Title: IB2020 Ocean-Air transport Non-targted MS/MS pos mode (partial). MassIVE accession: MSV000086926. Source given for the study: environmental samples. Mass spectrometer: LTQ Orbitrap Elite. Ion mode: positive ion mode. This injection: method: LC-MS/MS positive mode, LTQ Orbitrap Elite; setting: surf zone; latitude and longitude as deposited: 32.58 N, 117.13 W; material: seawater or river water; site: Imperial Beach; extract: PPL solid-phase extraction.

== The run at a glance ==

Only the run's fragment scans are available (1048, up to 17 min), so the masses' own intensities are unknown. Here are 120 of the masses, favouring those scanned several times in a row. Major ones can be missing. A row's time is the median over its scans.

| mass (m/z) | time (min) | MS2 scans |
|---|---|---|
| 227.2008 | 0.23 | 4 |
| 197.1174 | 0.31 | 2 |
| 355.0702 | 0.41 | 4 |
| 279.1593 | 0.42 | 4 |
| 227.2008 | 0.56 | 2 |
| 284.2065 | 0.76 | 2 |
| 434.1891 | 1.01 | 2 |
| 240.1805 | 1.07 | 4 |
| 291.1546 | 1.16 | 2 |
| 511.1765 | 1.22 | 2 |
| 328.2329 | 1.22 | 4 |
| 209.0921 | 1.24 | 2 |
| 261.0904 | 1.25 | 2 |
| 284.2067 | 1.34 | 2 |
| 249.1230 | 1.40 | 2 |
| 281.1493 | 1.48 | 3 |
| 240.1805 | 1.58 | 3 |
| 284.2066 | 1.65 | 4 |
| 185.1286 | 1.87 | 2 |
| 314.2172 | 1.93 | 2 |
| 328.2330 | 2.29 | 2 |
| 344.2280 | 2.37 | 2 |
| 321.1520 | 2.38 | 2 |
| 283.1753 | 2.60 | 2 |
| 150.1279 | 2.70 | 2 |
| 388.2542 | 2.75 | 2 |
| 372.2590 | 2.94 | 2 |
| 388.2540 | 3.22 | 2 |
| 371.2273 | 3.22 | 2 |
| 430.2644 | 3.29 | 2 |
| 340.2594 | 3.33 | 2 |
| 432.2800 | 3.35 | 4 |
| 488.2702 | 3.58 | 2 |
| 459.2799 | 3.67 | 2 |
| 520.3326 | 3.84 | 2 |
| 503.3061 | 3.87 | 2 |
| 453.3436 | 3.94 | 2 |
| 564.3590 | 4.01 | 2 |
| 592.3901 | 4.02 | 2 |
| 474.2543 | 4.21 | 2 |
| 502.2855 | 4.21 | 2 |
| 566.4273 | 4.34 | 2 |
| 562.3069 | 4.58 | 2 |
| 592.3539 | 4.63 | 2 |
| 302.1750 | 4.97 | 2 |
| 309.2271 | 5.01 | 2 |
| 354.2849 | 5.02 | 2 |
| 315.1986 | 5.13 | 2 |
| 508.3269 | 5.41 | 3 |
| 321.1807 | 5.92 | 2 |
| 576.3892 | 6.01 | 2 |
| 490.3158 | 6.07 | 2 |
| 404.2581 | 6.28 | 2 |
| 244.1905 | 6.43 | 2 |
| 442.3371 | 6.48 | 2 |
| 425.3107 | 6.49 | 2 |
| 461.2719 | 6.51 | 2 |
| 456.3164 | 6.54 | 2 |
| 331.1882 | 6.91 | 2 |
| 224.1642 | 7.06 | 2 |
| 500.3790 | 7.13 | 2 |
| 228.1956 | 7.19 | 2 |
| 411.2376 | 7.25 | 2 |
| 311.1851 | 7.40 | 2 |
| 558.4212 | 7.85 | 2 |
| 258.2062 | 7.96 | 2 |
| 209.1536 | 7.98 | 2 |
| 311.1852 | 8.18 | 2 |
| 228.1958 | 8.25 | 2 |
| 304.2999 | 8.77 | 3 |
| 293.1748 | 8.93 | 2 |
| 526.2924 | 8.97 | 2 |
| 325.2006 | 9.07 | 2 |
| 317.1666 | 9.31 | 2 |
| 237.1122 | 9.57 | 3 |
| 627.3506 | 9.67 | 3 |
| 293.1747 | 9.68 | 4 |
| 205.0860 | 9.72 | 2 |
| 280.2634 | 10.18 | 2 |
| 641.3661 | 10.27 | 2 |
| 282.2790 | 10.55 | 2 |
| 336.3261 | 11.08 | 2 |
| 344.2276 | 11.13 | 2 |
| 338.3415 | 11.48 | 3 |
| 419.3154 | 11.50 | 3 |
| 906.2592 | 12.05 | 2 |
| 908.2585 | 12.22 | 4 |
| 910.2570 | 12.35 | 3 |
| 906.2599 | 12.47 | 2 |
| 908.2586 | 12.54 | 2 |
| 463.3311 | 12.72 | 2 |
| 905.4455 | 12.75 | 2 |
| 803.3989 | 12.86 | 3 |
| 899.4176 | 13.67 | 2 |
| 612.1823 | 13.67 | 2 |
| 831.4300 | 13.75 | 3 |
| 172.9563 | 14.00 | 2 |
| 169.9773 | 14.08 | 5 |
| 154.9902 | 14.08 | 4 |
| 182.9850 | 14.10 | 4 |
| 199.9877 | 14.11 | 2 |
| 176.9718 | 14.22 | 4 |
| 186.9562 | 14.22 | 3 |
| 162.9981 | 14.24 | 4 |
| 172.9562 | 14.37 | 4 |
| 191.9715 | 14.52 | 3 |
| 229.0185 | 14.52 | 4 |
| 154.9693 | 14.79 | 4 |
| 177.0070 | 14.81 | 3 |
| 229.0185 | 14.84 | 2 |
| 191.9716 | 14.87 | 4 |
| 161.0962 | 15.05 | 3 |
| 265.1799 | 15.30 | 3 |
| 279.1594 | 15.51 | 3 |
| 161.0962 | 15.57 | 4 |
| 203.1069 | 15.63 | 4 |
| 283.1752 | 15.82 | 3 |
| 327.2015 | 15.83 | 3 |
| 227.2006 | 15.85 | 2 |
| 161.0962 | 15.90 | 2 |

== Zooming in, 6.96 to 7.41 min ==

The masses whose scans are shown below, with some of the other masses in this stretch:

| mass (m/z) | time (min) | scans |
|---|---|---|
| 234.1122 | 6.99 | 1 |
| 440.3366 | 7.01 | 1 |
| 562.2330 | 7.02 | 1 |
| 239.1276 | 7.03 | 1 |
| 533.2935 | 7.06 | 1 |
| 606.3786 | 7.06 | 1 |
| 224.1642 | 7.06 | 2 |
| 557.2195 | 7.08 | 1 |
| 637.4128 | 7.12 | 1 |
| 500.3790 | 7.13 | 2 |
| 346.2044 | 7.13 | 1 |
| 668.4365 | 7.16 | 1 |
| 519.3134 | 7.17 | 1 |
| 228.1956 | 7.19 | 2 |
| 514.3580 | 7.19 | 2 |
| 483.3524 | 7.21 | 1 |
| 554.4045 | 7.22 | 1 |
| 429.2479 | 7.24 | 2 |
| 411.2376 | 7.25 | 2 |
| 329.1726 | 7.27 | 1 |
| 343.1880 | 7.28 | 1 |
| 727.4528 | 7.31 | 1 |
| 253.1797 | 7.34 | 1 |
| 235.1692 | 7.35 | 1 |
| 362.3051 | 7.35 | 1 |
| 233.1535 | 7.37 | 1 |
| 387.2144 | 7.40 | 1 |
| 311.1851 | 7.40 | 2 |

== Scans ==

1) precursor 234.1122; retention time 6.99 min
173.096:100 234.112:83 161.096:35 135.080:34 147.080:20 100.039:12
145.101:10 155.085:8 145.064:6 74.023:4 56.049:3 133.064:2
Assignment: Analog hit: Metaxalone | Cc1cc(C)cc(OCC2CNC(=O)O2)c1 | [M+H]+ | delta +12.0000 | +C. Formula C13H15NO3, [M+H]+. The scaffold is a hypothesis.
Annotated peaks: 56.049 = C3H6N+ | 74.023 = C2H4NO2+ | 100.039 = C4H6NO2+ | 135.080 = C9H11O+ | 145.064 = C10H9O+ | 145.101 = C11H13+ | 147.080 = C10H11O+ | 155.085 = C12H11+ | 161.096 = C11H13O+ | 173.096 = C12H13O+ | 234.112 = C13H16NO3+ precursor

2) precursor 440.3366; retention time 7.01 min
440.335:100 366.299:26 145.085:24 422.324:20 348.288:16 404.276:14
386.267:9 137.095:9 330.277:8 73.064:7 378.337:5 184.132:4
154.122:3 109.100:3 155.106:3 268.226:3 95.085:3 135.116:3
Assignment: The ion is C25H46NO5+.
Annotated peaks: 73.064 = C4H9O+ | 95.085 = C7H11+ | 109.100 = C8H13+ | 135.116 = C10H15+ | 137.095 = C9H13O+ | 145.085 = C7H13O3+ | 154.122 = C9H16NO+ | 155.106 = C9H15O2+ | 184.132 = C10H18NO2+ | 268.226 = C16H30NO2+ | 330.277 = C22H36NO+ | 348.288 = C22H38NO2+ | 366.299 = C22H40NO3+ | 378.337 = C24H44NO2+ | 422.324 = C25H44NO4+ | 440.335 = C25H46NO5+ precursor

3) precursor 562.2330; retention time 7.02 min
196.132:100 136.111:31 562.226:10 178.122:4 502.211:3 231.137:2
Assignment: Tentative formulas, best first: C21H40NO16+, score 0.83; C34H32N3O5+, score 0.13. Under C21H40NO16+: assigned ions: 196.132 C11H18NO2+, 136.111 C9H14N+.

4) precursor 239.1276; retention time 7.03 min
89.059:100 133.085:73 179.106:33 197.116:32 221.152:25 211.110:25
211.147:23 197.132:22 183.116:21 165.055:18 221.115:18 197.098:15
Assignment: The ion is C13H19O4+.
Candidates for C13H18O4 [M+H]+, with the chance of each: 3-(2,3-dimethoxy-4,6-dimethylphenyl)propanoic acid, COc1c(C)cc(C)c(CCC(=O)O)c1OC 13% | 3-(2,5-diethoxyphenyl)propanoic acid, CCOc1ccc(OCC)c(CCC(=O)O)c1 4% | 3-(3,4-dimethoxy-2,5-dimethylphenyl)propanoic acid, COc1c(C)cc(CCC(=O)O)c(C)c1OC 3% | none of these 80%
Annotated peaks: 89.059 = C4H9O2+ | 133.085 = C6H13O3+ | 179.106 = C11H15O2+ | 197.116 = C11H17O3+

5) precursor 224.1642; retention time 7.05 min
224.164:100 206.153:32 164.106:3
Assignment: C13H22NO2+; most likely C13H21NO2 as [M+H]+. No structure assigned.
Annotated peaks: 164.106 = C10H14NO+ | 206.153 = C13H20NO+ | 224.164 = C13H22NO2+ precursor

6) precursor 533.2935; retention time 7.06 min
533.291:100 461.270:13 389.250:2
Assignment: Tentative composition C24H46NaO11+.
Annotated peaks: 389.250 = C18H38NaO7+ | 461.270 = C21H42NaO9+ | 533.291 = C24H46NaO11+ precursor

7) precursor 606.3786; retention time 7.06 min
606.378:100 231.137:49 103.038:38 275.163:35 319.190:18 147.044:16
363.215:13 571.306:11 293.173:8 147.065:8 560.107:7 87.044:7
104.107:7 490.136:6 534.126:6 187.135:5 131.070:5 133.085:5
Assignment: Tentative formulas, best first: C37H52NO6+, score 0.52. Under C37H52NO6+: fragment formulas: 363.215 C21H31O5+, 319.190 C19H27O4+, 293.173 C17H25O4+, 275.163 C17H23O3+, 231.137 C15H19O2+, 147.065 C6H11O4+, 147.044 C9H7O2+, 131.070 C6H11O3+, 104.107 C5H14NO+, 103.038 C4H7O3+, 87.044 C4H7O2+.

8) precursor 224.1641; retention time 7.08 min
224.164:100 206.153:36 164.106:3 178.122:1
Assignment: C13H22NO2+; most likely C13H21NO2 as [M+H]+. No structure assigned.
Annotated peaks: 164.106 = C10H14NO+ | 206.153 = C13H20NO+ | 224.164 = C13H22NO2+ precursor

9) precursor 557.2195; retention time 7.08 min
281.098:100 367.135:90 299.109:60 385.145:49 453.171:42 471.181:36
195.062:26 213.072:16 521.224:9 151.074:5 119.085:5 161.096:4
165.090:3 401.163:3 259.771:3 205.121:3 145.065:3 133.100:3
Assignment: Tentative formulas, best first: C24H38NaO13+, score 0.48.

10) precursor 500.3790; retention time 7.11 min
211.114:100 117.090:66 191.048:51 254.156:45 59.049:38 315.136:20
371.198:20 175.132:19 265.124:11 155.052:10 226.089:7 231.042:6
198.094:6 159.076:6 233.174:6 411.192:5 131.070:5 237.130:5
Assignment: Tentative composition C24H54NO9+.

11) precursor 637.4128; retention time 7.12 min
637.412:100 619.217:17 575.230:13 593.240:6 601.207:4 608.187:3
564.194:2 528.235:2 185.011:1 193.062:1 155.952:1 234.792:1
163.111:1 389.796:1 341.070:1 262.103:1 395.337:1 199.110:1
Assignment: The ion is C30H62NaO12+. This ion alone may not settle the call.

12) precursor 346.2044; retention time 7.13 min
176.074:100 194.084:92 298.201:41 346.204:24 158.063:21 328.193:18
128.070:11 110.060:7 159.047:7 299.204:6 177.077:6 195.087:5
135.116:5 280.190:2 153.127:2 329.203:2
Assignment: Tentative composition C17H32NO4S+.
Annotated peaks: 110.060 = C6H8NO+ | 128.070 = C6H10NO2+ | 135.116 = C10H15+ | 158.063 = C7H12NOS+ | 159.047 = C7H11O2S+ | 176.074 = C7H14NO2S+ | 194.084 = C7H16NO3S+ | 298.201 = C16H28NO4+ | 328.193 = C17H30NO3S+ | 346.204 = C17H32NO4S+ precursor

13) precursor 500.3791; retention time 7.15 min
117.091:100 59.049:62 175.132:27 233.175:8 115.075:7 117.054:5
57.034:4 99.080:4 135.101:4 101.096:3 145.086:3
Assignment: [M+NH4]+ of C24H50O9, probably PPG (8), CC(O)COC(C)COC(C)COC(C)COC(C)COC(C)COC(C)COC(C)CO. Likely class: Organooxygen compounds.
Candidates for C24H50O9 [M+NH4]+, with the chance of each: PPG (8), CC(O)COC(C)COC(C)COC(C)COC(C)COC(C)COC(C)COC(C)CO 71% | CC(O)COC(C)COC(C)COC(C)COCC(C)OCC(C)OCC(C)OCC(C)O 6% | none of these 23%
Annotated peaks: 57.034 = C3H5O+ | 59.049 = C3H7O+ | 115.075 = C6H11O2+ | 117.054 = C5H9O3+ | 117.091 = C6H13O2+ | 175.132 = C9H19O3+ | 233.175 = C12H25O4+

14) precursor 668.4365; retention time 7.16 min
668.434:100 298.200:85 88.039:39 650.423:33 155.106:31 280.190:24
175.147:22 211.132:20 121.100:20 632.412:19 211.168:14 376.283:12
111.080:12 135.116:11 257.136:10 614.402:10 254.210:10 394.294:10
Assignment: The ion is C36H62NO10+.
Annotated peaks: 88.039 = C3H6NO2+ | 111.080 = C7H11O+ | 121.100 = C9H13+ | 135.116 = C10H15+ | 155.106 = C9H15O2+ | 175.147 = C13H19+ | 211.132 = C12H19O3+ | 211.168 = C13H23O2+ | 254.210 = C15H28NO2+ | 280.190 = C16H26NO3+ | 298.200 = C16H28NO4+ | 376.283 = C23H38NO3+ | 394.294 = C23H40NO4+ | 614.402 = C36H56NO7+ | 632.412 = C36H58NO8+ | 650.423 = C36H60NO9+ | 668.434 = C36H62NO10+ precursor

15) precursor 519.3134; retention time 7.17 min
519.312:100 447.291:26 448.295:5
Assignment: C24H48NaO10+; most likely C24H48O10 as [M+Na]+. No structure assigned.
Candidates for C24H48O10 [M+Na]+, with the chance of each: CC(O)COC(C)COC(C)COC(C)COC(C)COC(C)COC(C)COCCC(=O)O 22% | CC(O)COC(C)COC(C)COC(C)COC(C)COC(C)COC(C)COC(C)C(=O)O (in silico) 4% | CCCCCCCOCCOCCOCCOCCOCCOCCOCCOCCC(=O)O 3% | CC(CO)OCC(C)OCC(C)OCC(C)OCC(C)OCC(C)OCC(C)OCCC(=O)O (in silico) 3% | none of these 68%
Annotated peaks: 447.291 = C21H44NaO8+ | 519.312 = C24H48NaO10+ precursor

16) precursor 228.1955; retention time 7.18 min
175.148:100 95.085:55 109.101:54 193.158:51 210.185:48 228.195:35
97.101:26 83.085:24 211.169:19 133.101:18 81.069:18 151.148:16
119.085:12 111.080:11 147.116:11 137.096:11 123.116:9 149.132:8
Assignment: The ion is C13H26NO2+.
Annotated peaks: 81.069 = C6H9+ | 83.085 = C6H11+ | 95.085 = C7H11+ | 97.101 = C7H13+ | 109.101 = C8H13+ | 111.080 = C7H11O+ | 119.085 = C9H11+ | 123.116 = C9H15+ | 133.101 = C10H13+ | 147.116 = C11H15+ | 149.132 = C11H17+ | 151.148 = C11H19+ | 175.148 = C13H19+ | 193.158 = C13H21O+ | 210.185 = C13H24NO+ | 211.169 = C13H23O2+ | 228.195 = C13H26NO2+ precursor

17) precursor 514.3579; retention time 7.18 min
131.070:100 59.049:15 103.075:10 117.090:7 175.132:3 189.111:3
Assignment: Comes out with scan 15, and together they fit one molecule, C24H48O10, as [M+Na]+ there and [M+NH4]+ here. So this ion is probably C24H52NO10+.
Candidates for C24H48O10 [M+NH4]+, with the chance of each: CC(O)COC(C)COC(C)COC(C)COC(C)COC(C)COC(C)COC(C)C(=O)O (in silico) 16% | CC(O)COC(C)COC(C)COC(C)C(=O)OC(C)COC(C)COC(C)COC(C)CO 8% | CC(O)COC(C)COC(C)COC(C)COC(C)COC(C)COC(C)COCCC(=O)O 4% | none of these 72%
Annotated peaks: 59.049 = C3H7O+ | 103.075 = C5H11O2+ | 117.090 = C6H13O2+ | 131.070 = C6H11O3+

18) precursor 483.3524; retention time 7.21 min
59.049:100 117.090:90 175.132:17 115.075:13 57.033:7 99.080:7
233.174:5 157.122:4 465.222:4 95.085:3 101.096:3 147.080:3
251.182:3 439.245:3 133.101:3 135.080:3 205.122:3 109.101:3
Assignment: Comes out with scan 13, and the two masses fit one molecule, C24H50O9, as [M+NH4]+ there and [M+H]+ here. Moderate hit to PPG (8), CC(O)COC(C)COC(C)COC(C)COC(C)COC(C)COC(C)COC(C)CO; C24H50O9 as [M+H]+. The formula is firmer than the structure. Class: Organic oxygen compounds / Organooxygen compounds.
Annotated peaks: 57.033 = C3H5O+ | 59.049 = C3H7O+ | 99.080 = C6H11O+ | 101.096 = C6H13O+ | 115.075 = C6H11O2+ | 117.090 = C6H13O2+ | 175.132 = C9H19O3+ | 233.174 = C12H25O4+

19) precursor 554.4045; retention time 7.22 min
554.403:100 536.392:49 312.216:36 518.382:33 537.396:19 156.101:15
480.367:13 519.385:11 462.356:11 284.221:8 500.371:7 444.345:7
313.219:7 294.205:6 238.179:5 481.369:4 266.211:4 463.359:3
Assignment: C31H56NO7+; most likely C31H55NO7 as [M+H]+. No structure assigned.
Annotated peaks: 156.101 = C8H14NO2+ | 238.179 = C14H24NO2+ | 266.211 = C16H28NO2+ | 284.221 = C16H30NO3+ | 294.205 = C17H28NO3+ | 312.216 = C17H30NO4+ | 444.345 = C28H46NO3+ | 462.356 = C28H48NO4+ | 480.367 = C28H50NO5+ | 500.371 = C31H50NO4+ | 518.382 = C31H52NO5+ | 536.392 = C31H54NO6+ | 554.403 = C31H56NO7+ precursor

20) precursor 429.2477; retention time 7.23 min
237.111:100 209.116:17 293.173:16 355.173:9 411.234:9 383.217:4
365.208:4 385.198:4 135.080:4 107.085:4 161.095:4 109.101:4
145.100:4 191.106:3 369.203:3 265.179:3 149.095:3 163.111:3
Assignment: Tentative composition C22H37O8+.
Annotated peaks: 209.116 = C12H17O3+ | 237.111 = C13H17O4+ | 293.173 = C17H25O4+ | 355.173 = C18H27O7+

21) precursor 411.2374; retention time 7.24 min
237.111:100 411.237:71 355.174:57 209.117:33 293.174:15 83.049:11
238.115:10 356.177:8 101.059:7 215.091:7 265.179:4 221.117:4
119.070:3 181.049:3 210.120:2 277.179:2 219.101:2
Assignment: Tentative composition C22H35O7+.
Annotated peaks: 83.049 = C5H7O+ | 101.059 = C5H9O2+ | 209.117 = C12H17O3+ | 215.091 = C10H15O5+ | 237.111 = C13H17O4+ | 293.174 = C17H25O4+ | 355.174 = C18H27O7+ | 411.237 = C22H35O7+ precursor

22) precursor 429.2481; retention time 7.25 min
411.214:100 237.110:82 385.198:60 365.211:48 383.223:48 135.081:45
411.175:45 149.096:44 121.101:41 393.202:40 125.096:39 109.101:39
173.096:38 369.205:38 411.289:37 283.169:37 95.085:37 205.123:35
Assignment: Tentative composition C22H37O8+. This ion alone may not settle the call.
Annotated peaks: 95.085 = C7H11+ | 109.101 = C8H13+ | 121.101 = C9H13+ | 125.096 = C8H13O+ | 135.081 = C9H11O+ | 149.096 = C10H13O+ | 173.096 = C12H13O+ | 283.169 = C19H23O2+

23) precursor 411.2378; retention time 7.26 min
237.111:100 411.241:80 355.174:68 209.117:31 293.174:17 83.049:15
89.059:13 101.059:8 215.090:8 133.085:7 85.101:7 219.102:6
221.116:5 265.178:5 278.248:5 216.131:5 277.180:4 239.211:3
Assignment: Mass differences fit C4H8 to 355.174. Tentative formulas, best first: C22H35O7+, score 0.77. Top candidate: [M+H]+ of C22H34O7. Under C22H35O7+: assigned ions: 355.174 C18H27O7+, 293.174 C17H25O4+, 265.178 C16H25O3+, 237.111 C13H17O4+, 221.116 C13H17O3+, 219.102 C13H15O3+, 215.090 C10H15O5+, 209.117 C12H17O3+, 133.085 C6H13O3+, 101.059 C5H9O2+, 89.059 C4H9O2+, 85.101 C6H13+, 83.049 C5H7O+.

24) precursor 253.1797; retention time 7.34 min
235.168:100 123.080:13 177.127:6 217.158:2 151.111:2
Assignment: C15H25O3+; most likely C15H24O3 as [M+H]+. No structure assigned.
Annotated peaks: 123.080 = C8H11O+ | 177.127 = C12H17O+ | 235.168 = C15H23O2+

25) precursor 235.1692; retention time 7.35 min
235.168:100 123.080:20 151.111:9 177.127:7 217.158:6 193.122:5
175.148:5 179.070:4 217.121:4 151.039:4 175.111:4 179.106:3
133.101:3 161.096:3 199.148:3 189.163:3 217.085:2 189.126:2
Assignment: The ion is C15H23O2+.
Annotated peaks: 123.080 = C8H11O+ | 133.101 = C10H13+ | 151.111 = C10H15O+ | 161.096 = C11H13O+ | 175.111 = C12H15O+ | 175.148 = C13H19+ | 177.127 = C12H17O+ | 179.106 = C11H15O2+ | 189.126 = C13H17O+ | 189.163 = C14H21+ | 193.122 = C12H17O2+ | 199.148 = C15H19+ | 217.158 = C15H21O+ | 235.168 = C15H23O2+ precursor

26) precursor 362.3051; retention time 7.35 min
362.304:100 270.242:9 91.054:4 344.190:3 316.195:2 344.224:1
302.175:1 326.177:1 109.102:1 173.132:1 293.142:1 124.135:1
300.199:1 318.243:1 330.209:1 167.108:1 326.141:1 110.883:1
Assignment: The ion is C23H40NO2+.
Candidates for C23H40NO2 [M]+, with the chance of each: Benzyl-(1-ethoxycarbonyl-undecyl)-dimethyl-ammonium, CCCCCCCCCCC(C(=O)OCC)[N+](C)(C)Cc1ccccc1 22% | none of these 78%
Annotated peaks: 91.054 = C7H7+ | 109.102 = C8H13+ | 173.132 = C13H17+ | 270.242 = C16H32NO2+ | 362.304 = C23H40NO2+ precursor

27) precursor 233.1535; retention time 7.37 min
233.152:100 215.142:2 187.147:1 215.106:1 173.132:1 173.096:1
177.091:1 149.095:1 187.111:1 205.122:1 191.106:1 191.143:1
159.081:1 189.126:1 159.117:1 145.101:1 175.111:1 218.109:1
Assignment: The ion is C15H21O2+.
Annotated peaks: 145.101 = C11H13+ | 149.095 = C10H13O+ | 159.081 = C11H11O+ | 159.117 = C12H15+ | 173.096 = C12H13O+ | 173.132 = C13H17+ | 175.111 = C12H15O+ | 177.091 = C11H13O2+ | 187.111 = C13H15O+ | 187.147 = C14H19+ | 189.126 = C13H17O+ | 191.106 = C12H15O2+ | 191.143 = C13H19O+ | 205.122 = C13H17O2+ | 215.142 = C15H19O+ | 233.152 = C15H21O2+ precursor

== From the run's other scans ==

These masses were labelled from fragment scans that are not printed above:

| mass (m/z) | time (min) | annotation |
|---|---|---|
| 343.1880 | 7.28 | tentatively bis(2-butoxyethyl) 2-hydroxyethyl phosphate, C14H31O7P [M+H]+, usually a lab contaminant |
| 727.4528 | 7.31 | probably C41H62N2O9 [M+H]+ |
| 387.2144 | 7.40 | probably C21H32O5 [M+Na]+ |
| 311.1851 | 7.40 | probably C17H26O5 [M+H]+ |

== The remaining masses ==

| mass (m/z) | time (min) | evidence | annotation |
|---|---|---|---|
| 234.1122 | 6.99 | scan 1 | probably C13H15NO3 [M+H]+ |
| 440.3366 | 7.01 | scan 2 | C25H46NO5+ |
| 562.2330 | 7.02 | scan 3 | unassigned |
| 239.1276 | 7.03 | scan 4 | C13H19O4+ |
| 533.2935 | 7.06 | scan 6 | tentatively C24H46NaO11+ |
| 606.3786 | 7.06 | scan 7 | unassigned |
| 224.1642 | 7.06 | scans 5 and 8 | probably C13H21NO2 [M+H]+ |
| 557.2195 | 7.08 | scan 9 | unassigned |
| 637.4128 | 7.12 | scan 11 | probably C30H62NaO12+ |
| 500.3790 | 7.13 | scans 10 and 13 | likely PPG (8), C24H50O9 [M+NH4]+, usually a lab contaminant |
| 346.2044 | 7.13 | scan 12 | tentatively C17H32NO4S+ |
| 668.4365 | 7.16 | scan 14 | C36H62NO10+ |
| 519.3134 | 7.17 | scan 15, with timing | probably [M+Na]+ of the molecule that gives 514.3580 (C24H48O10) |
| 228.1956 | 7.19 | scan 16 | C13H26NO2+ |
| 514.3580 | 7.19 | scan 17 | probably C24H48O10 [M+NH4]+ |
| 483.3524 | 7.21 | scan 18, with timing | probably [M+H]+ of the molecule that gives 500.3790 (likely PPG (8)), usually a lab contaminant |
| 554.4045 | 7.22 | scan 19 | probably C31H55NO7 [M+H]+ |
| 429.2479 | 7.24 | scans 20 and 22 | tentatively C22H37O8+ |
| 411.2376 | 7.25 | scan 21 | tentatively C22H35O7+ |
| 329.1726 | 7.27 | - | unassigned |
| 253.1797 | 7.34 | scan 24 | probably C15H24O3 [M+H]+ |
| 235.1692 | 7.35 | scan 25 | C15H23O2+ |
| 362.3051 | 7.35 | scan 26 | C23H40NO2+ |
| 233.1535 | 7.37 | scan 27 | C15H21O2+ |

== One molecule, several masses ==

- At 7.13 min, 2 masses probably come from one molecule, likely PPG (8) (C24H50O9), usually a lab contaminant: 500.3790 [M+NH4]+ and 483.3524 [M+H]+.
- At 7.19 min, 2 masses probably come from one molecule, C24H48O10: 514.3580 [M+NH4]+ and 519.3134 [M+Na]+.